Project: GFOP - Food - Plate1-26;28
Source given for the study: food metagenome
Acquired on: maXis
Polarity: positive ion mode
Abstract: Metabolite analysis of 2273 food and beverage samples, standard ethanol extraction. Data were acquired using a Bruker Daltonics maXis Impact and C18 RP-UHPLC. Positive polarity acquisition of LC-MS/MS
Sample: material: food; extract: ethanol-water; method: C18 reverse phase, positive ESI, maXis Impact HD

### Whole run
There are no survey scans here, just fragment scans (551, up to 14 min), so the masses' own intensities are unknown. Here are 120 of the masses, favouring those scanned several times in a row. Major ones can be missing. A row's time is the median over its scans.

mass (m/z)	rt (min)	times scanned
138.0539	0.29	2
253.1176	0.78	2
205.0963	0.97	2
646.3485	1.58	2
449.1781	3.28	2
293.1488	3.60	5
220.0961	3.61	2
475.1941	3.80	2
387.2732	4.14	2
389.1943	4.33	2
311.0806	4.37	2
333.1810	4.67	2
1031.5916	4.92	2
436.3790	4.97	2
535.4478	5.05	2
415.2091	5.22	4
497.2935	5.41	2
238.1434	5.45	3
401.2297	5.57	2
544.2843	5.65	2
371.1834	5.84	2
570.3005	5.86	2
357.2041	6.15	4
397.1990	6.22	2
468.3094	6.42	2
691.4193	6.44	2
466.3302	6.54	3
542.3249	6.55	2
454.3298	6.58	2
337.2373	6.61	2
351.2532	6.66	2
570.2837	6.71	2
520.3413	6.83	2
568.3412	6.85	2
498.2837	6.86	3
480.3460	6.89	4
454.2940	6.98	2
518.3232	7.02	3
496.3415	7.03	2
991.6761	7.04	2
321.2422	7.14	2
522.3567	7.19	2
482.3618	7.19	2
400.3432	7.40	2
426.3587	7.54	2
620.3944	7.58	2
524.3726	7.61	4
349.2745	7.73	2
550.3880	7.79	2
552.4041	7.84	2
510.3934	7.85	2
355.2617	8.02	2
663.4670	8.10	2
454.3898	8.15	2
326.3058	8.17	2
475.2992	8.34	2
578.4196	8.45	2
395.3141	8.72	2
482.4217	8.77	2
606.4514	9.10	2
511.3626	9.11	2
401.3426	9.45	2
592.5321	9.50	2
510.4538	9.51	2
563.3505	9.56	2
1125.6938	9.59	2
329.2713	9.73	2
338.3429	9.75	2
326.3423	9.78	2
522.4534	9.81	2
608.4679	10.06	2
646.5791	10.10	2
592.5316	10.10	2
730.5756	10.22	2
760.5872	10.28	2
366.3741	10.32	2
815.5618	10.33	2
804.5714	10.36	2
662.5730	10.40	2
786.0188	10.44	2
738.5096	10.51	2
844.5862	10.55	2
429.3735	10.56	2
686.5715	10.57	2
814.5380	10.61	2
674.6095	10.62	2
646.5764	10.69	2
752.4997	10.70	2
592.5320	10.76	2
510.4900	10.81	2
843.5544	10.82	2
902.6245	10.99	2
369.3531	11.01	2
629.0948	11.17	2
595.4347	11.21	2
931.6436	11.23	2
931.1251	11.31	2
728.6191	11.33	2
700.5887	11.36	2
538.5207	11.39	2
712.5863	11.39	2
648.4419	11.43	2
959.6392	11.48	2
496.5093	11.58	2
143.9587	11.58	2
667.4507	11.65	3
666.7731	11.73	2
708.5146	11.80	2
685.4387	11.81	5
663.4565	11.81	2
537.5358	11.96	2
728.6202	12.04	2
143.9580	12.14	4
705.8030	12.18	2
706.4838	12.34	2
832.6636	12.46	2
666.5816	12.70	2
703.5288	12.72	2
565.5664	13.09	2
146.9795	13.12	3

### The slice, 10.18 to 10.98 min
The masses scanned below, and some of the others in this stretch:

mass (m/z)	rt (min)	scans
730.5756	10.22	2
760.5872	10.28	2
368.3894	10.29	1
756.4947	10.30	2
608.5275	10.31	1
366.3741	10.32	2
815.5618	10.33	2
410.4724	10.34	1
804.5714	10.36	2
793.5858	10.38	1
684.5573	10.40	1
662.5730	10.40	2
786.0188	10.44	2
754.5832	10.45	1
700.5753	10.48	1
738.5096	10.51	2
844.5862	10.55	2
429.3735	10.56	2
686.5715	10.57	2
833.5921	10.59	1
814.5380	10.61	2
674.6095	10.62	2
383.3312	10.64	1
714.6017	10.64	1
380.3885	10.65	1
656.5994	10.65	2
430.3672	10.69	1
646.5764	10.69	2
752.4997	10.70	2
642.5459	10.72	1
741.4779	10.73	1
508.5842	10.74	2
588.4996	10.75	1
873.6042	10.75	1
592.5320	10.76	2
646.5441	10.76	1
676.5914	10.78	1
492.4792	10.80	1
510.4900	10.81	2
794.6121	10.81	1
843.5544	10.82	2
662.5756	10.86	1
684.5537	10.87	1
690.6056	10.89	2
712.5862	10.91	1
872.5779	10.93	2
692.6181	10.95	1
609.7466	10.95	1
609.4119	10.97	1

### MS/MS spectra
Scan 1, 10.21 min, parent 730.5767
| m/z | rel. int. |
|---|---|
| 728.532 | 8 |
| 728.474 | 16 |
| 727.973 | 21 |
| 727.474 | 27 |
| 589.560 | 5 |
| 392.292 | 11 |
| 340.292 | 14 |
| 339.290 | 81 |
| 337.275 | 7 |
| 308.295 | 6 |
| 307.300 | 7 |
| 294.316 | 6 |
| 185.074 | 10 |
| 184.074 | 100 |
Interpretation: Tentative composition C41H81NO7P+. Class: Glycerophospholipids.
Assigned peaks: 294.316 = C20H40N+; 307.300 = C21H39O+; 308.295 = C20H38NO+

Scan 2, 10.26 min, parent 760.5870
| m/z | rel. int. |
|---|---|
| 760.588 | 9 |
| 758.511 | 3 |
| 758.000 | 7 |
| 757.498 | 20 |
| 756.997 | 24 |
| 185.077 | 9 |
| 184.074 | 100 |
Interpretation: Level 3: PC 34:1 | C42H82NO8P | [M+H]+.

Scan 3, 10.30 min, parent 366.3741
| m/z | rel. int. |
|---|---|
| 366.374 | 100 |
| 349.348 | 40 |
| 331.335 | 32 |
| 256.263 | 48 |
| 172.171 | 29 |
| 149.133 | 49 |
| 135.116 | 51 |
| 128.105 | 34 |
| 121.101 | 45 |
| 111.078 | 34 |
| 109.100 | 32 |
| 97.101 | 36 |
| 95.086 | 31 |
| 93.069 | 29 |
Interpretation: A weak lead: FA 24:1 amide, C24H47NO, [M+H]+.
Assigned peaks: 93.069 = C7H9+; 95.086 = C7H11+; 97.101 = C7H13+; 109.100 = C8H13+; 121.101 = C9H13+; 135.116 = C10H15+; 149.133 = C11H17+; 256.263 = C16H34NO+; 331.335 = C24H43+; 366.374 = C24H48NO+ (precursor)

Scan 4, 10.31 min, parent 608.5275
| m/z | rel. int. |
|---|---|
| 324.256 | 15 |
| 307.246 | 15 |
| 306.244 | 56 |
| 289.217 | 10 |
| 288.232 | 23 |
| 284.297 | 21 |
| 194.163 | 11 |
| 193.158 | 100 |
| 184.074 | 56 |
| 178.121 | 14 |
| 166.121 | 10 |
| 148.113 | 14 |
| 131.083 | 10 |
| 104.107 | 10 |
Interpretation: Fragments with one fitting formula: 104.107 C5H14NO+. Formula: undetermined. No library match.

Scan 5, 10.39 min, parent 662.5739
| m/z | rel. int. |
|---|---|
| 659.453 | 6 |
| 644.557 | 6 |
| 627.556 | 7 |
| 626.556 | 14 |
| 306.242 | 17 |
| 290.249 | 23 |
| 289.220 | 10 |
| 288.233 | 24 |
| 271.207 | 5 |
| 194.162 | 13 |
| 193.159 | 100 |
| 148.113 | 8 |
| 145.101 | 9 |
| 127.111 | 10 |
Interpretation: Fragments with one fitting formula: 148.113 C10H14N+, 145.101 C11H13+. Formula: undetermined. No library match.

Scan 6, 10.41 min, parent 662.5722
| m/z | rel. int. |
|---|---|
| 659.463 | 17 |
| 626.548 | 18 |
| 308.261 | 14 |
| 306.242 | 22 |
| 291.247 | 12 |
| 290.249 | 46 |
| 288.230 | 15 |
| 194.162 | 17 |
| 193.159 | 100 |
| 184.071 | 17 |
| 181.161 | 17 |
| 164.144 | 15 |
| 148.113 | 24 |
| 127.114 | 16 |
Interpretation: Mass differences fit 2 H2O to 626.548. Fragments with one fitting formula: 164.144 C11H18N+. Formula: undetermined. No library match.

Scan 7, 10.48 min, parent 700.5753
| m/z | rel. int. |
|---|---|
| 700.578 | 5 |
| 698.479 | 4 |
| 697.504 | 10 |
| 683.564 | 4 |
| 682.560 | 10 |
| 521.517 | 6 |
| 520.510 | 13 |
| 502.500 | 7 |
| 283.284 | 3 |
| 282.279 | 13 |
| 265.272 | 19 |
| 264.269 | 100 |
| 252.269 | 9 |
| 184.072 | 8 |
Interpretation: The fragments point to hexosylceramide: HexCer 18:1;O2/16:0, C40H77NO8, [M+H]+.
Assigned peaks: 252.269 = C17H34N+; 264.269 = C18H34N+; 282.279 = C18H36NO+; 520.510 = C34H66NO2+; 682.560 = C40H76NO7+; 700.578 = C40H78NO8+ (precursor)

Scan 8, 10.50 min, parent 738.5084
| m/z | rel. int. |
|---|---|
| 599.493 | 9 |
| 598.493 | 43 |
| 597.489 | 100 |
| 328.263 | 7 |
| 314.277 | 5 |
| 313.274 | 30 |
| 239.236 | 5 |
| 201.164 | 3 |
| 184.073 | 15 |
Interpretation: Ion formula C41H73NO8P+; adduct and structure open. Class: Glycerophospholipids.
Assigned peaks: 239.236 = C16H31O+; 313.274 = C19H37O3+; 328.263 = C22H34NO+; 597.489 = C39H65O4+

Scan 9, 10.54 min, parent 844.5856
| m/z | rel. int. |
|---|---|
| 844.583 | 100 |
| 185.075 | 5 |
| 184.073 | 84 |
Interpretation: Ion formula C47H84NNaO8P+; adduct and structure open. Class: Glycerophospholipids. Another ion of the same compound would help confirm this.

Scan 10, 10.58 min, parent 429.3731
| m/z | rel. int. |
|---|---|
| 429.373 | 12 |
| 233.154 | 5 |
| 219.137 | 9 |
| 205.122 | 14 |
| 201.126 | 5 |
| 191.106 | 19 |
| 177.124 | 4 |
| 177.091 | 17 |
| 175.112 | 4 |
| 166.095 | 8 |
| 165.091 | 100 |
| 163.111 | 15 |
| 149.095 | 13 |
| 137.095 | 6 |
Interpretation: Ion formula C29H49O2+; adduct and structure open.
Assigned peaks: 137.095 = C9H13O+; 149.095 = C10H13O+; 163.111 = C11H15O+; 165.091 = C10H13O2+; 175.112 = C12H15O+; 177.091 = C11H13O2+; 191.106 = C12H15O2+; 201.126 = C14H17O+; 205.122 = C13H17O2+; 219.137 = C14H19O2+; 233.154 = C15H21O2+; 429.373 = C29H49O2+ (precursor)

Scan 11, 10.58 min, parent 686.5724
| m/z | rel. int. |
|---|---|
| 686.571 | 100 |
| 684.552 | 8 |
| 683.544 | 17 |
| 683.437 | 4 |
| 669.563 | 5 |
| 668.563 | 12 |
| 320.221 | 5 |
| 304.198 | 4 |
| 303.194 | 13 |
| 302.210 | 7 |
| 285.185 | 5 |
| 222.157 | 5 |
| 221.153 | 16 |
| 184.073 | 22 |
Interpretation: Formula C43H75NO5 ([M+H]+), rings plus double bonds: 7. No structure assigned.
Assigned peaks: 221.153 = C14H21O2+; 285.185 = C19H25O2+; 302.210 = C19H28NO2+; 303.194 = C19H27O3+; 320.221 = C19H30NO3+; 668.563 = C43H74NO4+; 669.563 = C43H75NO4+•; 686.571 = C43H76NO5+ (precursor)

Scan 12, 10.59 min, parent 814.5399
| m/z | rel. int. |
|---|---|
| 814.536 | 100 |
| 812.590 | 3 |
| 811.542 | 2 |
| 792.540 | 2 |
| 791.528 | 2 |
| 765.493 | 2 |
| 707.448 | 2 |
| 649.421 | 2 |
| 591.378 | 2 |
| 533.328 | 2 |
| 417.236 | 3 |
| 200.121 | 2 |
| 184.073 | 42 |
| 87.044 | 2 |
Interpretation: Tentative composition C47H77NO8P+. This scan alone may not settle the call.
Assigned peaks: 87.044 = C4H7O2+; 417.236 = C21H38O6P+; 591.378 = C34H56O6P+; 814.536 = C47H77NO8P+ (precursor)

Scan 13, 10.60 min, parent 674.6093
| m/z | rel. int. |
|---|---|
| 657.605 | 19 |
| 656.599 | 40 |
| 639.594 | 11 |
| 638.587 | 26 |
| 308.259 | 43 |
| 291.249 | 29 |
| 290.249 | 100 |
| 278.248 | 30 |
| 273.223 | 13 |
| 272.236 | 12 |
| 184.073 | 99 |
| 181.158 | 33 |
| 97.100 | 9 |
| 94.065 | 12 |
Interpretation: Ion C43H80NO4+; neutral C43H79NO4, RDBE 5; structure open.
Assigned peaks: 94.065 = C6H8N+; 97.100 = C7H13+; 181.158 = C12H21O+; 272.236 = C19H30N+; 278.248 = C18H32NO+; 290.249 = C19H32NO+; 308.259 = C19H34NO2+; 638.587 = C43H76NO2+; 639.594 = C43H77NO2+•; 656.599 = C43H78NO3+; 657.605 = C43H79NO3+•

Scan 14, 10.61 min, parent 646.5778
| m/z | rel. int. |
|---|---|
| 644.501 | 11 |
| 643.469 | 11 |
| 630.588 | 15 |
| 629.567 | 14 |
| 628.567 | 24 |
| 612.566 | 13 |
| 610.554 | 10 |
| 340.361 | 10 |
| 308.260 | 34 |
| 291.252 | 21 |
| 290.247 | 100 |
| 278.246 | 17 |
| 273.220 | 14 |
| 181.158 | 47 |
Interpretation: A weak lead: Cer 41:4;O3, C41H75NO4, [M+H]+.
Assigned peaks: 181.158 = C12H21O+; 273.220 = C19H29O+; 278.246 = C18H32NO+; 290.247 = C19H32NO+; 610.554 = C41H72NO2+; 628.567 = C41H74NO3+

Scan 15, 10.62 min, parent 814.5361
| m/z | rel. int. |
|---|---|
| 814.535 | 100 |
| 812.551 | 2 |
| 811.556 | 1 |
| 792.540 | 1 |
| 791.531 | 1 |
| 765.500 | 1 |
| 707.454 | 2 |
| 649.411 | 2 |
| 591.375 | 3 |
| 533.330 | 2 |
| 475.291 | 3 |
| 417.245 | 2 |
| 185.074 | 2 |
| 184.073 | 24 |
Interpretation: Tentative composition C47H77NO8P+. This scan alone may not settle the call.

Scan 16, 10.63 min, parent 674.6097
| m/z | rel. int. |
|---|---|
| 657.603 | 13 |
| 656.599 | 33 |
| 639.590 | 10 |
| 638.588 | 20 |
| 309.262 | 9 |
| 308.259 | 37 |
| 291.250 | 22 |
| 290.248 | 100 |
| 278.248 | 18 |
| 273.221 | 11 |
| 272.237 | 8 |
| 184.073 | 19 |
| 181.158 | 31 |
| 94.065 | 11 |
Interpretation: Likely the lipid Cer 43:4;O3 (C43H79NO4, [M+H]+).
Assigned peaks: 94.065 = C6H8N+; 181.158 = C12H21O+; 272.237 = C19H30N+; 273.221 = C19H29O+; 278.248 = C18H32NO+; 290.248 = C19H32NO+; 308.259 = C19H34NO2+; 638.588 = C43H76NO2+; 656.599 = C43H78NO3+

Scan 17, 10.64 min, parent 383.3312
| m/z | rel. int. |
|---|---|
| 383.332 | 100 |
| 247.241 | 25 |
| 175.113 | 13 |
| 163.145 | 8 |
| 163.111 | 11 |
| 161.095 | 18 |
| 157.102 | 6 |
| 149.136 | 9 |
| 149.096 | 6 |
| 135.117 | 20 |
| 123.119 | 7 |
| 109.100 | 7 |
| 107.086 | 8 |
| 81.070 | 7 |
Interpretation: Tentatively CC(C)CCCC(C)C1CCC2C3=CC=C4CC(=O)CCC4(C)C3CCC21C (C27H42O, [M+H]+).
Structure candidates for C27H42O [M+H]+, most likely first: 0.64 CC(C)CCCC(C)C1CCC2C3=CC=C4CC(=O)CCC4(C)C3CCC21C; 0.10 3,5-cholestadien-7-one, CC(C)CCCC(C)C1CCC2C3C(=O)C=C4C=CCCC4(C)C3CCC12C; 0.26 not listed
Assigned peaks: 81.070 = C6H9+; 107.086 = C8H11+; 109.100 = C8H13+; 135.117 = C10H15+; 149.096 = C10H13O+; 161.095 = C11H13O+; 163.111 = C11H15O+; 247.241 = C18H31+; 383.332 = C27H43O+ (precursor)

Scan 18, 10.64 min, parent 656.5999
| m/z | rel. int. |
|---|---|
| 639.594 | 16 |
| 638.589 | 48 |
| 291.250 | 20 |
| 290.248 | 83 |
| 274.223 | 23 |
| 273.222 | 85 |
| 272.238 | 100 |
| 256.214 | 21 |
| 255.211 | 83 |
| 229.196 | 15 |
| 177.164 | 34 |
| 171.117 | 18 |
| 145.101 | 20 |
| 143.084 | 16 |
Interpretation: Appears at about the same time as scan 16, and together they fit one molecule, C43H79NO4, as [M+H]+ there and [M+H-H2O]+ here. That would make the ion C43H78NO3+.
Assigned peaks: 145.101 = C11H13+; 171.117 = C13H15+; 177.164 = C13H21+; 255.211 = C19H27+; 272.238 = C19H30N+; 290.248 = C19H32NO+; 638.589 = C43H76NO2+

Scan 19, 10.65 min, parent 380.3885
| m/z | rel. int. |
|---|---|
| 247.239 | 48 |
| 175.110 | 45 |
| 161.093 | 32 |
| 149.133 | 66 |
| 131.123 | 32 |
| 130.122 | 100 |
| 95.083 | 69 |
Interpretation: Tentative composition C25H50NO+. This scan alone may not settle the call. Much of the strong signal is not assigned to this ion.

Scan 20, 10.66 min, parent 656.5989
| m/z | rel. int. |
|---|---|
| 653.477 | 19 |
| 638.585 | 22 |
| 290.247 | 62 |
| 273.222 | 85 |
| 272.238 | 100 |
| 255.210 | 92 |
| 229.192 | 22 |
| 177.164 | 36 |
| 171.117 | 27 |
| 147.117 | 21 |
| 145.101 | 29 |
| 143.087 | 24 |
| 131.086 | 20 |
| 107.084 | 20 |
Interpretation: Comes out with scan 16, and the two masses fit one molecule, C43H79NO4, as [M+H]+ there and [M+H-H2O]+ here. That would make the ion C43H78NO3+.
Assigned peaks: 107.084 = C8H11+; 145.101 = C11H13+; 147.117 = C11H15+; 171.117 = C13H15+; 177.164 = C13H21+; 255.210 = C19H27+; 290.247 = C19H32NO+; 638.585 = C43H76NO2+

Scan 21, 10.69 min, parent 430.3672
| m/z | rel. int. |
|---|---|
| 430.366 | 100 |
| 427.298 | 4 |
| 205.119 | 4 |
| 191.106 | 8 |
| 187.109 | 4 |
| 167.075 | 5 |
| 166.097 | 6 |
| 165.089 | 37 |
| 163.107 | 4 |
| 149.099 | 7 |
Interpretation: Fragments with one fitting formula: 163.107 C6H15N2O3+. Tentative formulas, best first: C28H48NO2+ 0.38. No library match.

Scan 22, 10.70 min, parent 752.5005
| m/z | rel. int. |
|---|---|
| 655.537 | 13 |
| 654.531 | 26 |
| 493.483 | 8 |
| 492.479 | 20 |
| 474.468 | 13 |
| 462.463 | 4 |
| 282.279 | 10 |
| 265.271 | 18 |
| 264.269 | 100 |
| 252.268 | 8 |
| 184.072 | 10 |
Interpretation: Likely the lipid SHexCer 32:1;O2 (C38H73NO11S, [M+H]+).
Assigned peaks: 252.268 = C17H34N+; 264.269 = C18H34N+; 282.279 = C18H36NO+; 474.468 = C32H60NO+; 654.531 = C38H72NO7+

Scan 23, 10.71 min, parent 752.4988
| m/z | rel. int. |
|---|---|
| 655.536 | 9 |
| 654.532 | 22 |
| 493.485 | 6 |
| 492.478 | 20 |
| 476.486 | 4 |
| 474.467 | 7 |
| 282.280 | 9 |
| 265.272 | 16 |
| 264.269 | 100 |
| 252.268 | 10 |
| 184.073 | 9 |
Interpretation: Likely the lipid SHexCer 32:1;O2 (C38H73NO11S, [M+H]+).
Assigned peaks: 252.268 = C17H34N+; 264.269 = C18H34N+; 474.467 = C32H60NO+; 492.478 = C32H62NO2+; 654.532 = C38H72NO7+

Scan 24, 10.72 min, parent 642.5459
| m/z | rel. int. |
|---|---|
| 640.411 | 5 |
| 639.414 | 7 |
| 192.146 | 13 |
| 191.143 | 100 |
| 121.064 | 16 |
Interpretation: Tentative composition C41H72NO4+.
Assigned peaks: 121.064 = C8H9O+; 191.143 = C13H19O+

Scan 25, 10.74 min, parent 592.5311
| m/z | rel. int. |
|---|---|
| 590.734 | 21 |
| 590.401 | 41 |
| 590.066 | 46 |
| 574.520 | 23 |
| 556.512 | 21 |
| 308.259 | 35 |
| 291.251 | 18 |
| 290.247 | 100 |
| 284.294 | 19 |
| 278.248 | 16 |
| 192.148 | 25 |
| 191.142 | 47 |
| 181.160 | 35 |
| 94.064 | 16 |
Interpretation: A weak lead: Cer 37:3;O3, C37H69NO4, [M+H]+.
Assigned peaks: 94.064 = C6H8N+; 191.142 = C13H19O+; 278.248 = C18H32NO+; 284.294 = C18H38NO+; 290.247 = C19H32NO+; 308.259 = C19H34NO2+; 574.520 = C37H68NO3+

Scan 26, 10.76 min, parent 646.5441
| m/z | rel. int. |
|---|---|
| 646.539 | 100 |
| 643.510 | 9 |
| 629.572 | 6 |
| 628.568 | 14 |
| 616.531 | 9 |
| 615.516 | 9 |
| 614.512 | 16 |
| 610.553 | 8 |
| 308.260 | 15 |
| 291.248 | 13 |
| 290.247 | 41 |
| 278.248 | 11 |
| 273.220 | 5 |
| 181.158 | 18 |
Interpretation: Mass differences fit CH2O to 616.531, CH4O to 614.512. Formula: undetermined. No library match.

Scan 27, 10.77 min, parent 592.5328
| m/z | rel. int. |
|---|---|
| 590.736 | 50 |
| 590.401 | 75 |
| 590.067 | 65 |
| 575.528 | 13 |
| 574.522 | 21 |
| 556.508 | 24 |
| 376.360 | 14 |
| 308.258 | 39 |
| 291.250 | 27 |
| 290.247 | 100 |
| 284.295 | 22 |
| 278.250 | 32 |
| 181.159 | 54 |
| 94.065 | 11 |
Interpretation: Mass differences fit 2 H2O to 556.508. Fragments with one fitting formula: 94.065 C6H8N+. Formula: undetermined. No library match.

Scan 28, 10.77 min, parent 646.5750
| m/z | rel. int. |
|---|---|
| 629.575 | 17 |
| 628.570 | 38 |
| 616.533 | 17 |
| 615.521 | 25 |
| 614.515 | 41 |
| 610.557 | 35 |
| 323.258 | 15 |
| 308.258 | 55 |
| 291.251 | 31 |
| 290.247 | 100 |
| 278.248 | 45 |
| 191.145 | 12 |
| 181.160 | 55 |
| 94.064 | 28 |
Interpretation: A weak lead: Cer 41:4;O3, C41H75NO4, [M+H]+.
Assigned peaks: 94.064 = C6H8N+; 278.248 = C18H32NO+; 290.247 = C19H32NO+; 308.258 = C19H34NO2+; 323.258 = C20H35O3+; 610.557 = C41H72NO2+

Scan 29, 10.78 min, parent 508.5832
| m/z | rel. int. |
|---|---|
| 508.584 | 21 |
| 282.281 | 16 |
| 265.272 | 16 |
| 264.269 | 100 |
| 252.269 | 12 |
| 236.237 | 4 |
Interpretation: Tentative composition C35H74N+. This scan alone may not settle the call.

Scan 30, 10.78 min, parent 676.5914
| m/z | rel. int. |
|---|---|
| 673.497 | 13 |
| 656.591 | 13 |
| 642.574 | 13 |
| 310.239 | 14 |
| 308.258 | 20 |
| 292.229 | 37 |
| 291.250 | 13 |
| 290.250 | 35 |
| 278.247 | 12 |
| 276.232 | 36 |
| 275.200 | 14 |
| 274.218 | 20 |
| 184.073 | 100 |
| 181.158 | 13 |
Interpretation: Formula: undetermined. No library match.

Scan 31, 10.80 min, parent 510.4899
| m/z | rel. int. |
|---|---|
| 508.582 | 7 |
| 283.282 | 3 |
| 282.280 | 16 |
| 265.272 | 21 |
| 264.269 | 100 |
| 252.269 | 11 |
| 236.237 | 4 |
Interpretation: [M+H]+ of Cer 18:1;O2/14:0, C32H63NO3 (rule-based lipid annotation).
Assigned peaks: 236.237 = C16H30N+; 252.269 = C17H34N+; 264.269 = C18H34N+; 282.280 = C18H36NO+

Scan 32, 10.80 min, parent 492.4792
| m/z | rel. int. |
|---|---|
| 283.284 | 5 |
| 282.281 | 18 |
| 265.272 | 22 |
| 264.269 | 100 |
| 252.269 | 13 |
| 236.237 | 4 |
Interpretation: Elutes with scan 31, and together they fit one molecule, C32H63NO3, as [M+H]+ there and [M+H-H2O]+ here. ceramide; Cer 18:1;O2/14:0; C32H63NO3; [M+H-H2O]+.
Assigned peaks: 236.237 = C16H30N+; 264.269 = C18H34N+

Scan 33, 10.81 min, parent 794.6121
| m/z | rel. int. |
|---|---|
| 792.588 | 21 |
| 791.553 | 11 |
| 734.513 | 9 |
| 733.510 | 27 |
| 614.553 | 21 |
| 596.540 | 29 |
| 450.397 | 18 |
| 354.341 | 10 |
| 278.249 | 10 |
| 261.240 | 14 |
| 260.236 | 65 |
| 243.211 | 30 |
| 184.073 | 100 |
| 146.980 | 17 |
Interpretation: Formula: undetermined. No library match.

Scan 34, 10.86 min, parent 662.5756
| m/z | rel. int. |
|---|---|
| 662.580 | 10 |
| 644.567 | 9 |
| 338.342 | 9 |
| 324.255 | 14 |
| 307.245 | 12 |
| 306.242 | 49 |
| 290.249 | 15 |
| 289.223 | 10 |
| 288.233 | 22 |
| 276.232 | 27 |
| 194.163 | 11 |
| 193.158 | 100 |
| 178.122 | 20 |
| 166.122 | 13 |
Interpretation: Tentative composition C41H76NO5+.
Assigned peaks: 166.122 = C10H16NO+; 178.122 = C11H16NO+; 193.158 = C13H21O+; 276.232 = C18H30NO+; 306.242 = C19H32NO2+; 338.342 = C22H44NO+

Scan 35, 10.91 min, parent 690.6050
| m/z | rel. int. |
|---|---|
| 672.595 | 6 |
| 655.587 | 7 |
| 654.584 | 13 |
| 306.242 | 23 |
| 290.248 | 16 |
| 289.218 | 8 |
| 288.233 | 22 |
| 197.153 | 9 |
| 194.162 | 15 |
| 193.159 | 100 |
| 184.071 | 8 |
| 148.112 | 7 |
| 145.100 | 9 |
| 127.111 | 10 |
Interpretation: Fragments with one fitting formula: 148.112 C10H14N+, 145.100 C11H13+. Formula: undetermined. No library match.

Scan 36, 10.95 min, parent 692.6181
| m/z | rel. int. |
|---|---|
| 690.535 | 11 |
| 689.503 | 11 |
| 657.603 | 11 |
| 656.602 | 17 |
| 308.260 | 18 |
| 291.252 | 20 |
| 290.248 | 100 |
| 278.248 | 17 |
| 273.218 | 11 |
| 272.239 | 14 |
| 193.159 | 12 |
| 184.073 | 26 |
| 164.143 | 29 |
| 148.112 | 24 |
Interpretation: Tentative composition C43H82NO5+.
Assigned peaks: 164.143 = C11H18N+; 193.159 = C13H21O+; 278.248 = C18H32NO+; 290.248 = C19H32NO+; 657.603 = C43H79NO3+•

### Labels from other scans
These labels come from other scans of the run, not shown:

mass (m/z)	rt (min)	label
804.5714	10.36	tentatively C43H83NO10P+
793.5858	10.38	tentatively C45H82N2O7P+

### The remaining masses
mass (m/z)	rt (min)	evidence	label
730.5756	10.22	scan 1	tentatively C41H81NO7P+
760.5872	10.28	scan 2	PC 34:1, C42H82NO8P [M+H]+
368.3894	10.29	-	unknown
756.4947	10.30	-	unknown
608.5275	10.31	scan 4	unknown
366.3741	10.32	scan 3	tentatively FA 24:1 amide, C24H47NO [M+H]+, usually a lab contaminant
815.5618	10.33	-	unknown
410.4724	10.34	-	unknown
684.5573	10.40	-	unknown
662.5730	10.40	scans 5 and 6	unknown
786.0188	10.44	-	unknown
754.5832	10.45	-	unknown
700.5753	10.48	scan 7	HexCer 18:1;O2/16:0, C40H77NO8 [M+H]+
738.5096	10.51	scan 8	C41H73NO8P+
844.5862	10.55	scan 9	probably C47H84NNaO8P+
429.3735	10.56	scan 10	C29H49O2+
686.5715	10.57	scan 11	probably C43H75NO5 [M+H]+
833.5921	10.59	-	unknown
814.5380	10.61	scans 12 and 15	tentatively C47H77NO8P+
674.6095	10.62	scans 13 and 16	likely Cer 43:4;O3, C43H79NO4 [M+H]+
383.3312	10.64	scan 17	tentatively CC(C)CCCC(C)C1CCC2C3=CC=C4CC(=O)CCC4(C)C3CCC21C, C27H42O [M+H]+
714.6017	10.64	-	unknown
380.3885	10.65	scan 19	tentatively C25H50NO+ (the spectrum may be mixed)
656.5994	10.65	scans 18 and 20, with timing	probably [M+H-H2O]+ of the molecule that gives 674.6095 (likely Cer 43:4;O3)
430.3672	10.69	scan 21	unknown
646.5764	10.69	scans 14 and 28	tentatively Cer 41:4;O3, C41H75NO4 [M+H]+
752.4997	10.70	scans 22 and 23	likely SHexCer 32:1;O2, C38H73NO11S [M+H]+
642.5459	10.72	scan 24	tentatively C41H72NO4+
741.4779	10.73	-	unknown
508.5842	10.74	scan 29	tentatively C35H74N+
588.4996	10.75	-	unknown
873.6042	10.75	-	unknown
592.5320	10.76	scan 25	tentatively Cer 37:3;O3, C37H69NO4 [M+H]+
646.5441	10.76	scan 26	unknown
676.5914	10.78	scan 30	unknown
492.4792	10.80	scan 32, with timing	probably [M+H-H2O]+ of the molecule that gives 510.4900 (Cer 18:1;O2/14:0)
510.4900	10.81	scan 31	Cer 18:1;O2/14:0, C32H63NO3 [M+H]+
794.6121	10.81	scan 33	unknown
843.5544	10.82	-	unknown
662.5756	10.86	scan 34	tentatively C41H76NO5+
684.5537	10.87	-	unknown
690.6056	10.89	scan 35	unknown
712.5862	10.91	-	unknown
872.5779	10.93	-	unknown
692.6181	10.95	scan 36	tentatively C43H82NO5+
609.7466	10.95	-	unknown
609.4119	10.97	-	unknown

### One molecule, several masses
- At 10.62 min, 2 masses probably come from one molecule, likely Cer 43:4;O3 (C43H79NO4): 674.6095 [M+H]+ and 656.5994 [M+H-H2O]+.
- At 10.81 min, 2 masses probably come from one molecule, Cer 18:1;O2/14:0 (C32H63NO3): 510.4900 [M+H]+ and 492.4792 [M+H-H2O]+.